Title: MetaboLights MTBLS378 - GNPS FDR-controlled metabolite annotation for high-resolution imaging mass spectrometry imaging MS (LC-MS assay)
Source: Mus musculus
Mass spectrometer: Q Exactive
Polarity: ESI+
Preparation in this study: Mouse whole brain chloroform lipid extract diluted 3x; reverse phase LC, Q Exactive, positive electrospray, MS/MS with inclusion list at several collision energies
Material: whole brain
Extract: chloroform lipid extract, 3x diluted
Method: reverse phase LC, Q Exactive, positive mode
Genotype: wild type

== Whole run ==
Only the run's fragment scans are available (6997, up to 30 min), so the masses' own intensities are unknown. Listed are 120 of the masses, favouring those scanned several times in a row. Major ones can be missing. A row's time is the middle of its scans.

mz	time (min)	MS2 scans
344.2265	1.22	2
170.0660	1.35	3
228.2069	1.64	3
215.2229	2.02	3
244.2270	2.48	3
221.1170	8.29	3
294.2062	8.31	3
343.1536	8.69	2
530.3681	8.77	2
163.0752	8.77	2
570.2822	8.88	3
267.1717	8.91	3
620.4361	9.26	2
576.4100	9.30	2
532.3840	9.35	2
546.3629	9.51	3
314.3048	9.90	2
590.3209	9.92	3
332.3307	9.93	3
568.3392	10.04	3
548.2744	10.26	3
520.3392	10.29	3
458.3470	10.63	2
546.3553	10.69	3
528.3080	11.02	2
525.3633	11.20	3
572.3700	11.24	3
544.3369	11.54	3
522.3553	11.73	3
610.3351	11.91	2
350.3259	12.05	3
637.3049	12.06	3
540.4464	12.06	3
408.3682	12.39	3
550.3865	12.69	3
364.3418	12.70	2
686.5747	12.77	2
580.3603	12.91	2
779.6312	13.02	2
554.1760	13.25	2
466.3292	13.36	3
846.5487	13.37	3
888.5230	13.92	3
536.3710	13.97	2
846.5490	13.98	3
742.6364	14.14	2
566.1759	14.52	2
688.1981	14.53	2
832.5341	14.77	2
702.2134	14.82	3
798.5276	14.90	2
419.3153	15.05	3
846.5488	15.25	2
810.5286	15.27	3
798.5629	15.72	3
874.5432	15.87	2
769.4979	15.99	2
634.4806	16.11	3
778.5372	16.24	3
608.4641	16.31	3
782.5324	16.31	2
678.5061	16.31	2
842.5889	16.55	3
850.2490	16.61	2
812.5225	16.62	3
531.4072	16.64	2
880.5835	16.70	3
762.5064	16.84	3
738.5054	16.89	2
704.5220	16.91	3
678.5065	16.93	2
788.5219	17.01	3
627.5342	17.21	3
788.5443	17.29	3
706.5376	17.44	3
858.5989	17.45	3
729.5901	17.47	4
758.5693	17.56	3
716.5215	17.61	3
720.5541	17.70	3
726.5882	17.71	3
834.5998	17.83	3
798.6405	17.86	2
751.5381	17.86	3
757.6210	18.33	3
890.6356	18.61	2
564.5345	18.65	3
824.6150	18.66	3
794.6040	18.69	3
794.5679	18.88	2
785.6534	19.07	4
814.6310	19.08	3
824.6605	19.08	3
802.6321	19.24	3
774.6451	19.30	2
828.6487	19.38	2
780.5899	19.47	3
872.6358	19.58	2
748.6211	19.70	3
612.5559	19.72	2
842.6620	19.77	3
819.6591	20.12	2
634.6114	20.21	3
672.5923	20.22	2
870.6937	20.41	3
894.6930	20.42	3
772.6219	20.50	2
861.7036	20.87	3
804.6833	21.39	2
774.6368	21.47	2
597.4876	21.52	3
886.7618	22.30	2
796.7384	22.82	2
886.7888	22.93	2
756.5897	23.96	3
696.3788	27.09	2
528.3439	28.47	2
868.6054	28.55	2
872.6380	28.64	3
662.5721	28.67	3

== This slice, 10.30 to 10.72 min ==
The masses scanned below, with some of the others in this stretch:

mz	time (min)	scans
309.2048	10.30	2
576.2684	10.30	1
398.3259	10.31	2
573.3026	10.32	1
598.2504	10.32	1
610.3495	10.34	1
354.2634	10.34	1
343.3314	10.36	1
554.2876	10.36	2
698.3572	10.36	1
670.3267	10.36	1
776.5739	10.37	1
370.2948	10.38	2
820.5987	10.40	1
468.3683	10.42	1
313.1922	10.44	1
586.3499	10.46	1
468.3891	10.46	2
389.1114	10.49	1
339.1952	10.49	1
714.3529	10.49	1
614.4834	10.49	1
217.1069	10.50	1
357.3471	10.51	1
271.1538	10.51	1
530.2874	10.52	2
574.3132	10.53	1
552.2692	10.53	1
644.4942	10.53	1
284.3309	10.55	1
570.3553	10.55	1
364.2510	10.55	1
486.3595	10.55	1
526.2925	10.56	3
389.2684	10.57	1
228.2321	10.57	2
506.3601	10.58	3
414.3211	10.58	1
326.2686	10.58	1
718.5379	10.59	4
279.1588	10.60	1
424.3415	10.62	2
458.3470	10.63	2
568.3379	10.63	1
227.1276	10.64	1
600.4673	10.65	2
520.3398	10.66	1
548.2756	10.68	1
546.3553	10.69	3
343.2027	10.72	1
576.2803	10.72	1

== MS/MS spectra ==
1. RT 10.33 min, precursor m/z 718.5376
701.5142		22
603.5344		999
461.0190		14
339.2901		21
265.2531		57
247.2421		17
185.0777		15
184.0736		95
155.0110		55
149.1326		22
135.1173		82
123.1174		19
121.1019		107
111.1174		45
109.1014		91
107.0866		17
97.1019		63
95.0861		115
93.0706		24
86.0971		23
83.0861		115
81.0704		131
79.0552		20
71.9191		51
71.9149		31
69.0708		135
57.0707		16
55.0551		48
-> Ion formula C39H77NO8P+; adduct and structure open.

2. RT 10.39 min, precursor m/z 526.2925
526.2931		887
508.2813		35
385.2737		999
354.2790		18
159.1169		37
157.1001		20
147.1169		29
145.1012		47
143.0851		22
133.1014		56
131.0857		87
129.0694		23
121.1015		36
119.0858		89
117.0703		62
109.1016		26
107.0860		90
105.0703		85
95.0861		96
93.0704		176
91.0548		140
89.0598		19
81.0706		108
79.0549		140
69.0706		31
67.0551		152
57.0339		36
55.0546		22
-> [M+H]+ of LPE 22:6, C27H44NO7P (rule-based lipid annotation).
Peaks:
67.0551 C5H7+
79.0549 C6H7+
81.0706 C6H9+
91.0548 C7H7+
93.0704 C7H9+
95.0861 C7H11+
105.0703 C8H9+
107.0860 C8H11+
117.0703 C9H9+
119.0858 C9H11+
131.0857 C10H11+
133.1014 C10H13+
145.1012 C11H13+
526.2931 C27H45NO7P+ precursor

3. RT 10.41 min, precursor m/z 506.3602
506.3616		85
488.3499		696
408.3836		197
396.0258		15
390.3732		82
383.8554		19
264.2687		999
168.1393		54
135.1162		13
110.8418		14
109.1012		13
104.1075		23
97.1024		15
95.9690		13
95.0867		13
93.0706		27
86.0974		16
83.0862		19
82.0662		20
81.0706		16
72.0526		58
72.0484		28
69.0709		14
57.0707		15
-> Likely the lipid CerP 26:1;O2 (C26H52NO6P, [M+H]+).
Peaks:
168.1393 C10H18NO+
264.2687 C18H34N+
408.3836 C26H50NO2+ (H3PO4 lost)
488.3499 C26H51NO5P+ (H2O lost)
506.3616 C26H53NO6P+ precursor

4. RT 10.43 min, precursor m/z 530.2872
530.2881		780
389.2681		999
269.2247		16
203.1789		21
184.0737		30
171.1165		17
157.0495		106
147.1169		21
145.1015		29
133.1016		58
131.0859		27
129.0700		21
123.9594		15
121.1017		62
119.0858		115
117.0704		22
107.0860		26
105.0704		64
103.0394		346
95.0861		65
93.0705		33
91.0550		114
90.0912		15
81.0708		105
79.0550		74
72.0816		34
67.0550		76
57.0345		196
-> Ion formula C26H45NO8P+; adduct and structure open.

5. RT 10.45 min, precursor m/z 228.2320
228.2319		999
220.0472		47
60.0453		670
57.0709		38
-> Ion C14H30NO+, likely [M+H]+ of C14H29NO; structure open.
Chance of each structure for C14H29NO [M+H]+:
CC(=O)NCCCCCCCCCC(C)C (in silico): 0.10
N-dodecylacetamide, CCCCCCCCCCCCNC(C)=O: 0.06
other: 0.84
Peaks:
57.0709 C4H9+
60.0453 C2H6NO+
228.2319 C14H30NO+ precursor

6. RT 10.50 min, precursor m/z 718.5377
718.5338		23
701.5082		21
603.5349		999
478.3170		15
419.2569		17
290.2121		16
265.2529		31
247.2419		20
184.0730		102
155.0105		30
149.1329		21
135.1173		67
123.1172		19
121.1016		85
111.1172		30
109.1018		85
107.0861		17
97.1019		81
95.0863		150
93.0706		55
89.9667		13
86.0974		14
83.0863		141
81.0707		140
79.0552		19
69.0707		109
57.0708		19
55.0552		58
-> Ion formula C39H77NO8P+; adduct and structure open. Class: Glycerophospholipids.
Peaks:
55.0552 C4H7+
69.0707 C5H9+
81.0707 C6H9+
83.0863 C6H11+
93.0706 C7H9+
95.0863 C7H11+
97.1019 C7H13+
109.1018 C8H13+
121.1016 C9H13+
135.1173 C10H15+
718.5338 C39H77NO8P+ precursor

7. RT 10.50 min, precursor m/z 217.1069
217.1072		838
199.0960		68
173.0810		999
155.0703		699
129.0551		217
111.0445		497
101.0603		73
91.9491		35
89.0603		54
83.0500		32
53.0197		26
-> Ion formula C10H17O5+; adduct and structure open.
Peaks:
89.0603 C4H9O2+
101.0603 C5H9O2+
111.0445 C6H7O2+
129.0551 C6H9O3+ (C4H8O2 lost)
155.0703 C8H11O3+ (C2H6O2 lost)
173.0810 C8H13O4+ (C2H4O lost)
217.1072 C10H17O5+ precursor

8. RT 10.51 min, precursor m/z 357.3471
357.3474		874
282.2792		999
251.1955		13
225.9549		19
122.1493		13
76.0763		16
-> Ion formula C21H45N2O2+; adduct and structure open.
Chance of each structure for C21H44N2O2 [M+H]+:
N-[2-(3-hydroxypropylamino)ethyl]hexadecanamide, CCCCCCCCCCCCCCCC(=O)NCCNCCCO: 0.14
N-[2-[2-hydroxyethyl(methyl)amino]ethyl]hexadecanamide, CCCCCCCCCCCCCCCC(=O)NCCN(C)CCO: 0.07
other: 0.79
Peaks:
282.2792 C18H36NO+ (C3H9NO lost)
357.3474 C21H45N2O2+ precursor

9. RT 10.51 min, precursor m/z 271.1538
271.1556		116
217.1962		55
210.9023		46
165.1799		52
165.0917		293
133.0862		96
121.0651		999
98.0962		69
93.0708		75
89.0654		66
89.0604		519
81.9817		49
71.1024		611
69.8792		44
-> [M+H]+ of C14H22O5, probably 2-[2-[2-(2-phenoxyethoxy)ethoxy]ethoxy]ethanol, OCCOCCOCCOCCOc1ccccc1. Class: Phenol ethers.
Chance of each structure for C14H22O5 [M+H]+:
2-[2-[2-(2-phenoxyethoxy)ethoxy]ethoxy]ethanol, OCCOCCOCCOCCOc1ccccc1: 0.73
other: 0.27
Peaks:
89.0604 C4H9O2+
93.0708 C7H9+
121.0651 C8H9O+
133.0862 C6H13O3+
165.0917 C10H13O2+
271.1556 C14H23O5+ precursor

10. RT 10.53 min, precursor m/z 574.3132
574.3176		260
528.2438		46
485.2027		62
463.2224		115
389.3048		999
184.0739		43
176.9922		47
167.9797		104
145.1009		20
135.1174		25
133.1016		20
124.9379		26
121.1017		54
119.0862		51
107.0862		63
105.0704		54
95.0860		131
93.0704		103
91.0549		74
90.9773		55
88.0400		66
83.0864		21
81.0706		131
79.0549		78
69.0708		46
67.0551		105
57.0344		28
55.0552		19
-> Ion formula C28H49NO9P+; adduct and structure open.

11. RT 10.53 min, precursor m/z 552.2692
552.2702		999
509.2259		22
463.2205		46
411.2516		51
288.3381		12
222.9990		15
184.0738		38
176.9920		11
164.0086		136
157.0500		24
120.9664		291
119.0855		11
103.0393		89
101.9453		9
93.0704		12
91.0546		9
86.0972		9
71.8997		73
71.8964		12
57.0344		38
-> Ion formula C26H44NNaO8P+; adduct and structure open.

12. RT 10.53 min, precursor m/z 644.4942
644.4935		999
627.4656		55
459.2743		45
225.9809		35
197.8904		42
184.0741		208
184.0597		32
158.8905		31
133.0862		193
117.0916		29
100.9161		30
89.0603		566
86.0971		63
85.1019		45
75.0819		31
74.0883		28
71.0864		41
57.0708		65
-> By mass alone: 133.0862 C6H13O3+, 117.0916 C6H13O2+, 89.0603 C4H9O2+, 86.0971 C5H12N+, 85.1019 C6H13+, 71.0864 C5H11+. Possible markers: 133.0862 (polyethylene glycol unit), 89.0603 (polyethylene glycol unit).

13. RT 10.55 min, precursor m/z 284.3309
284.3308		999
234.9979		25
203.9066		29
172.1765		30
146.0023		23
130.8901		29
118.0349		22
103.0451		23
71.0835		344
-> Best ion formula, uncertain: C19H42N+.

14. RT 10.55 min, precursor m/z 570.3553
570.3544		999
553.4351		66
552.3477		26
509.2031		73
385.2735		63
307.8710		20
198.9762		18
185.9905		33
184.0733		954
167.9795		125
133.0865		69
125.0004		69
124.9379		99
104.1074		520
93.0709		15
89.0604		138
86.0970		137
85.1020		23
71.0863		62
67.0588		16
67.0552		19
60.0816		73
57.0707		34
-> Level 3: LPC 22:5 | C30H52NO7P | [M+H]+.
Peaks:
60.0816 C3H10N+
71.0863 C5H11+
86.0970 C5H12N+
104.1074 C5H14NO+
125.0004 C2H6O4P+
385.2735 C18H42O6P+
570.3544 C30H53NO7P+ precursor

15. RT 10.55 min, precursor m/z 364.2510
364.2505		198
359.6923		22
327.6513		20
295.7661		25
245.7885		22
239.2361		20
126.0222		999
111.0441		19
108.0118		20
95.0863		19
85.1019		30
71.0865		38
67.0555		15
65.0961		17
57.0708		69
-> [M+H]+ of C18H37NO4S; probably Tau-C16:0, CCCCCCCCCCCCCCCC(=O)NCCS(=O)(=O)O or a near isomer. Class: Fatty Acyls.
Peaks:
57.0708 C4H9+
126.0222 C2H8NO3S+
364.2505 C18H38NO4S+ precursor

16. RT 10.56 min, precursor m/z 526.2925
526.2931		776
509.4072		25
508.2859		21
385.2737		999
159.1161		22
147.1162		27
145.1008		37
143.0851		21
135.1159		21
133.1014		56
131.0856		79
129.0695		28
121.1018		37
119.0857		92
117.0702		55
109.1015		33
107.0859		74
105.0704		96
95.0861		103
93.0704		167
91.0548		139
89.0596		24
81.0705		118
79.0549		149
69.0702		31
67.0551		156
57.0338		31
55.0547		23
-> lysophosphatidylethanolamine; LPE 22:6; C27H44NO7P; [M+H]+.
Peaks:
67.0551 C5H7+
79.0549 C6H7+
81.0705 C6H9+
91.0548 C7H7+
93.0704 C7H9+
95.0861 C7H11+
105.0704 C8H9+
107.0859 C8H11+
117.0702 C9H9+
119.0857 C9H11+
131.0856 C10H11+
133.1014 C10H13+
526.2931 C27H45NO7P+ precursor

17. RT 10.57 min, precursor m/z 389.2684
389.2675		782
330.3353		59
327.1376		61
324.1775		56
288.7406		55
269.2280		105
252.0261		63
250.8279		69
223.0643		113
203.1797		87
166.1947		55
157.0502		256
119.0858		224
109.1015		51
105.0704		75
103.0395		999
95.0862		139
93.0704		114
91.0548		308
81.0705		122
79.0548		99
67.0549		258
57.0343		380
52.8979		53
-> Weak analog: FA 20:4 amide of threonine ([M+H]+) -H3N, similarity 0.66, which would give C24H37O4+. Formula candidates: C24H37O4+ 0.87. Assuming C24H37O4+: peaks explained: 269.2280 C20H29+, 203.1797 C15H23+, 157.0502 C7H9O4+, 119.0858 C9H11+, 109.1015 C8H13+, 105.0704 C8H9+, 103.0395 C4H7O3+, 95.0862 C7H11+, 93.0704 C7H9+, 91.0548 C7H7+, 81.0705 C6H9+, 79.0548 C6H7+, 67.0549 C5H7+, 57.0343 C3H5O+.

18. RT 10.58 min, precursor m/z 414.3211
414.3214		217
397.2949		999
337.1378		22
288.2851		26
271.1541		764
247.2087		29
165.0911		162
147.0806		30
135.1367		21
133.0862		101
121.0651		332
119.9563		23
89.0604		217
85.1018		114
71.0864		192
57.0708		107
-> Ion formula C23H44NO5+; adduct and structure open.
Peaks:
57.0708 C4H9+
71.0864 C5H11+
85.1018 C6H13+
121.0651 C8H9O+
165.0911 C10H13O2+
271.1541 C14H23O5+
397.2949 C23H41O5+ (NH3 lost)
414.3214 C23H44NO5+ precursor

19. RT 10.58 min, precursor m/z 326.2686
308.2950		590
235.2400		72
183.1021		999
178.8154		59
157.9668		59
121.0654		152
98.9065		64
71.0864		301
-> Ion formula C19H36NO3+; adduct and structure open. Possibly formed in the source.
Peaks:
71.0864 C5H11+
121.0654 C8H9O+
183.1021 C10H15O3+

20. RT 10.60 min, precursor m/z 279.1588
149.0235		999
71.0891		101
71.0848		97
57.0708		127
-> [M+H]+ of C16H22O4; a weak lead is Dibutyl phthalate, CCCCOC(=O)c1ccccc1C(=O)OCCCC or something close to it. Class: Benzene and substituted derivatives.
Chance of each structure for C16H22O4 [M+H]+:
Dibutyl phthalate, CCCCOC(=O)c1ccccc1C(=O)OCCCC: 0.36
MEHP, CCCCC(CC)COC(=O)c1ccccc1C(=O)O: 0.12
Octyl hydrogen phthalate, CCCCCCCCOC(=O)c1ccccc1C(=O)O: 0.11
Diisobutyl phthalate, CC(C)COC(=O)c1ccccc1C(=O)OCC(C)C: 0.09
2-Methyl butyl propyl phthalate, CCCOC(=O)c1ccccc1C(=O)OCC(C)CC: 0.04
other: 0.28
Peaks:
57.0708 C4H9+
149.0235 C8H5O3+

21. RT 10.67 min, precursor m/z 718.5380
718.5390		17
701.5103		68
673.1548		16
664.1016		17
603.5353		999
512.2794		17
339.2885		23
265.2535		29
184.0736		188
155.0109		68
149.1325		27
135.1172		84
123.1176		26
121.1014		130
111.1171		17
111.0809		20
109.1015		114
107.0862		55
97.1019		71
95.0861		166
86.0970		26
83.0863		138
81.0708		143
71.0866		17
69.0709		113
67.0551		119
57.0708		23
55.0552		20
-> Ion formula C39H77NO8P+; adduct and structure open. Class: Glycerophospholipids.
Peaks:
67.0551 C5H7+
69.0709 C5H9+
81.0708 C6H9+
83.0863 C6H11+
95.0861 C7H11+
97.1019 C7H13+
107.0862 C8H11+
109.1015 C8H13+
121.1014 C9H13+
135.1172 C10H15+
155.0109 C3H8O5P+
718.5390 C39H77NO8P+ precursor

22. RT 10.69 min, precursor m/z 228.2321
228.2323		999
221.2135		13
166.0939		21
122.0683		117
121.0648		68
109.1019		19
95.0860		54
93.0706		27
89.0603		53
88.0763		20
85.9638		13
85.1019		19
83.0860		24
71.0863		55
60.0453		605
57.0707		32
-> [M+H]+ of C14H29NO; a weak lead is N-dodecylacetamide, CCCCCCCCCCCCNC(C)=O or something close to it.
Peaks:
57.0707 C4H9+
60.0453 C2H6NO+
71.0863 C5H11+
93.0706 C7H9+
95.0860 C7H11+
228.2323 C14H30NO+ precursor

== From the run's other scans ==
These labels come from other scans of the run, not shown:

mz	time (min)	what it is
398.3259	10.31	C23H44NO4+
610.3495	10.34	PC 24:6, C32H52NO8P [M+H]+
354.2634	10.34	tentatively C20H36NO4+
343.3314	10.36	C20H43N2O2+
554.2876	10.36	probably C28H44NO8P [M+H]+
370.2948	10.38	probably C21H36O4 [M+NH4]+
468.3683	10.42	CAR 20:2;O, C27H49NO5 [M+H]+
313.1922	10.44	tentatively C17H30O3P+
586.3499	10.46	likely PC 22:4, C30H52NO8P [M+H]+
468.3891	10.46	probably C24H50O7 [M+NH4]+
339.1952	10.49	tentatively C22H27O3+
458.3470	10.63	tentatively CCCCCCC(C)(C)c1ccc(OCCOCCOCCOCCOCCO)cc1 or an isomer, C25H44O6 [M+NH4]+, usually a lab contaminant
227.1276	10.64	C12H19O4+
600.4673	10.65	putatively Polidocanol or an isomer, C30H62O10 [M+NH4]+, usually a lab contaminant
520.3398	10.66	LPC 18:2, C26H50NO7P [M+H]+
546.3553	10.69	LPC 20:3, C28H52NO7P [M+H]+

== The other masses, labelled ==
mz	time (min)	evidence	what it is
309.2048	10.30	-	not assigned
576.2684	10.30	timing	probably [M+Na]+ of the molecule that gives 554.2876 (C28H44NO8P)
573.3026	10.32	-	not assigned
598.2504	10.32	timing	probably [M+2Na-H]+ of the molecule that gives 554.2876 (C28H44NO8P)
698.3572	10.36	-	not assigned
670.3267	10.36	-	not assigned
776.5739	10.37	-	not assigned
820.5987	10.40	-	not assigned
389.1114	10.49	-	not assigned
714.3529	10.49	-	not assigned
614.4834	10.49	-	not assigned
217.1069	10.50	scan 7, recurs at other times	C10H17O5+ (perhaps background, or a peak's tail)
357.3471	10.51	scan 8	C21H45N2O2+
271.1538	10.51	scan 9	likely 2-[2-[2-(2-phenoxyethoxy)ethoxy]ethoxy]ethanol, C14H22O5 [M+H]+, usually a lab contaminant
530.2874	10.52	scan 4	probably C26H45NO8P+
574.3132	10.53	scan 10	probably C28H49NO9P+
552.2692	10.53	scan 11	probably C26H44NNaO8P+
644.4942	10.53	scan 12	not assigned
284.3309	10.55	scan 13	tentatively C19H42N+
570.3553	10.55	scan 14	LPC 22:5, C30H52NO7P [M+H]+
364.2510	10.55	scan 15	likely Tau-C16:0 or an isomer, C18H37NO4S [M+H]+
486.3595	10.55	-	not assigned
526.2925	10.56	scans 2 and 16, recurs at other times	LPE 22:6, C27H44NO7P [M+H]+ (perhaps background, or a peak's tail)
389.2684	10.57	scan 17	not assigned
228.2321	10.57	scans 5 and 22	tentatively N-dodecylacetamide or an isomer, C14H29NO [M+H]+, usually a lab contaminant
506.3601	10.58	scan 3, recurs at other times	likely CerP 26:1;O2, C26H52NO6P [M+H]+, often an added standard (perhaps background, or a peak's tail)
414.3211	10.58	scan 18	C23H44NO5+
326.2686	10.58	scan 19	C19H36NO3+
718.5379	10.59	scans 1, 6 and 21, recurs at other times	probably C39H77NO8P+ (perhaps background, or a peak's tail)
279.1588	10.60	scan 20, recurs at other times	tentatively Dibutyl phthalate or an isomer, C16H22O4 [M+H]+, usually a lab contaminant (perhaps background, or a peak's tail)
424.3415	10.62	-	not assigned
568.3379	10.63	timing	probably [M+Na]+ of the molecule that gives 546.3553 (LPC 20:3)
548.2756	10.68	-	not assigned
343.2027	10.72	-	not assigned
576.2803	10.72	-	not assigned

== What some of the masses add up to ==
- At 10.36 min, 3 masses probably come from one molecule, C28H44NO8P: 554.2876 [M+H]+, 576.2684 [M+Na]+ and 598.2504 [M+2Na-H]+.
- At 10.69 min, 2 masses probably come from one molecule, LPC 20:3 (C28H52NO7P): 546.3553 [M+H]+ and 568.3379 [M+Na]+.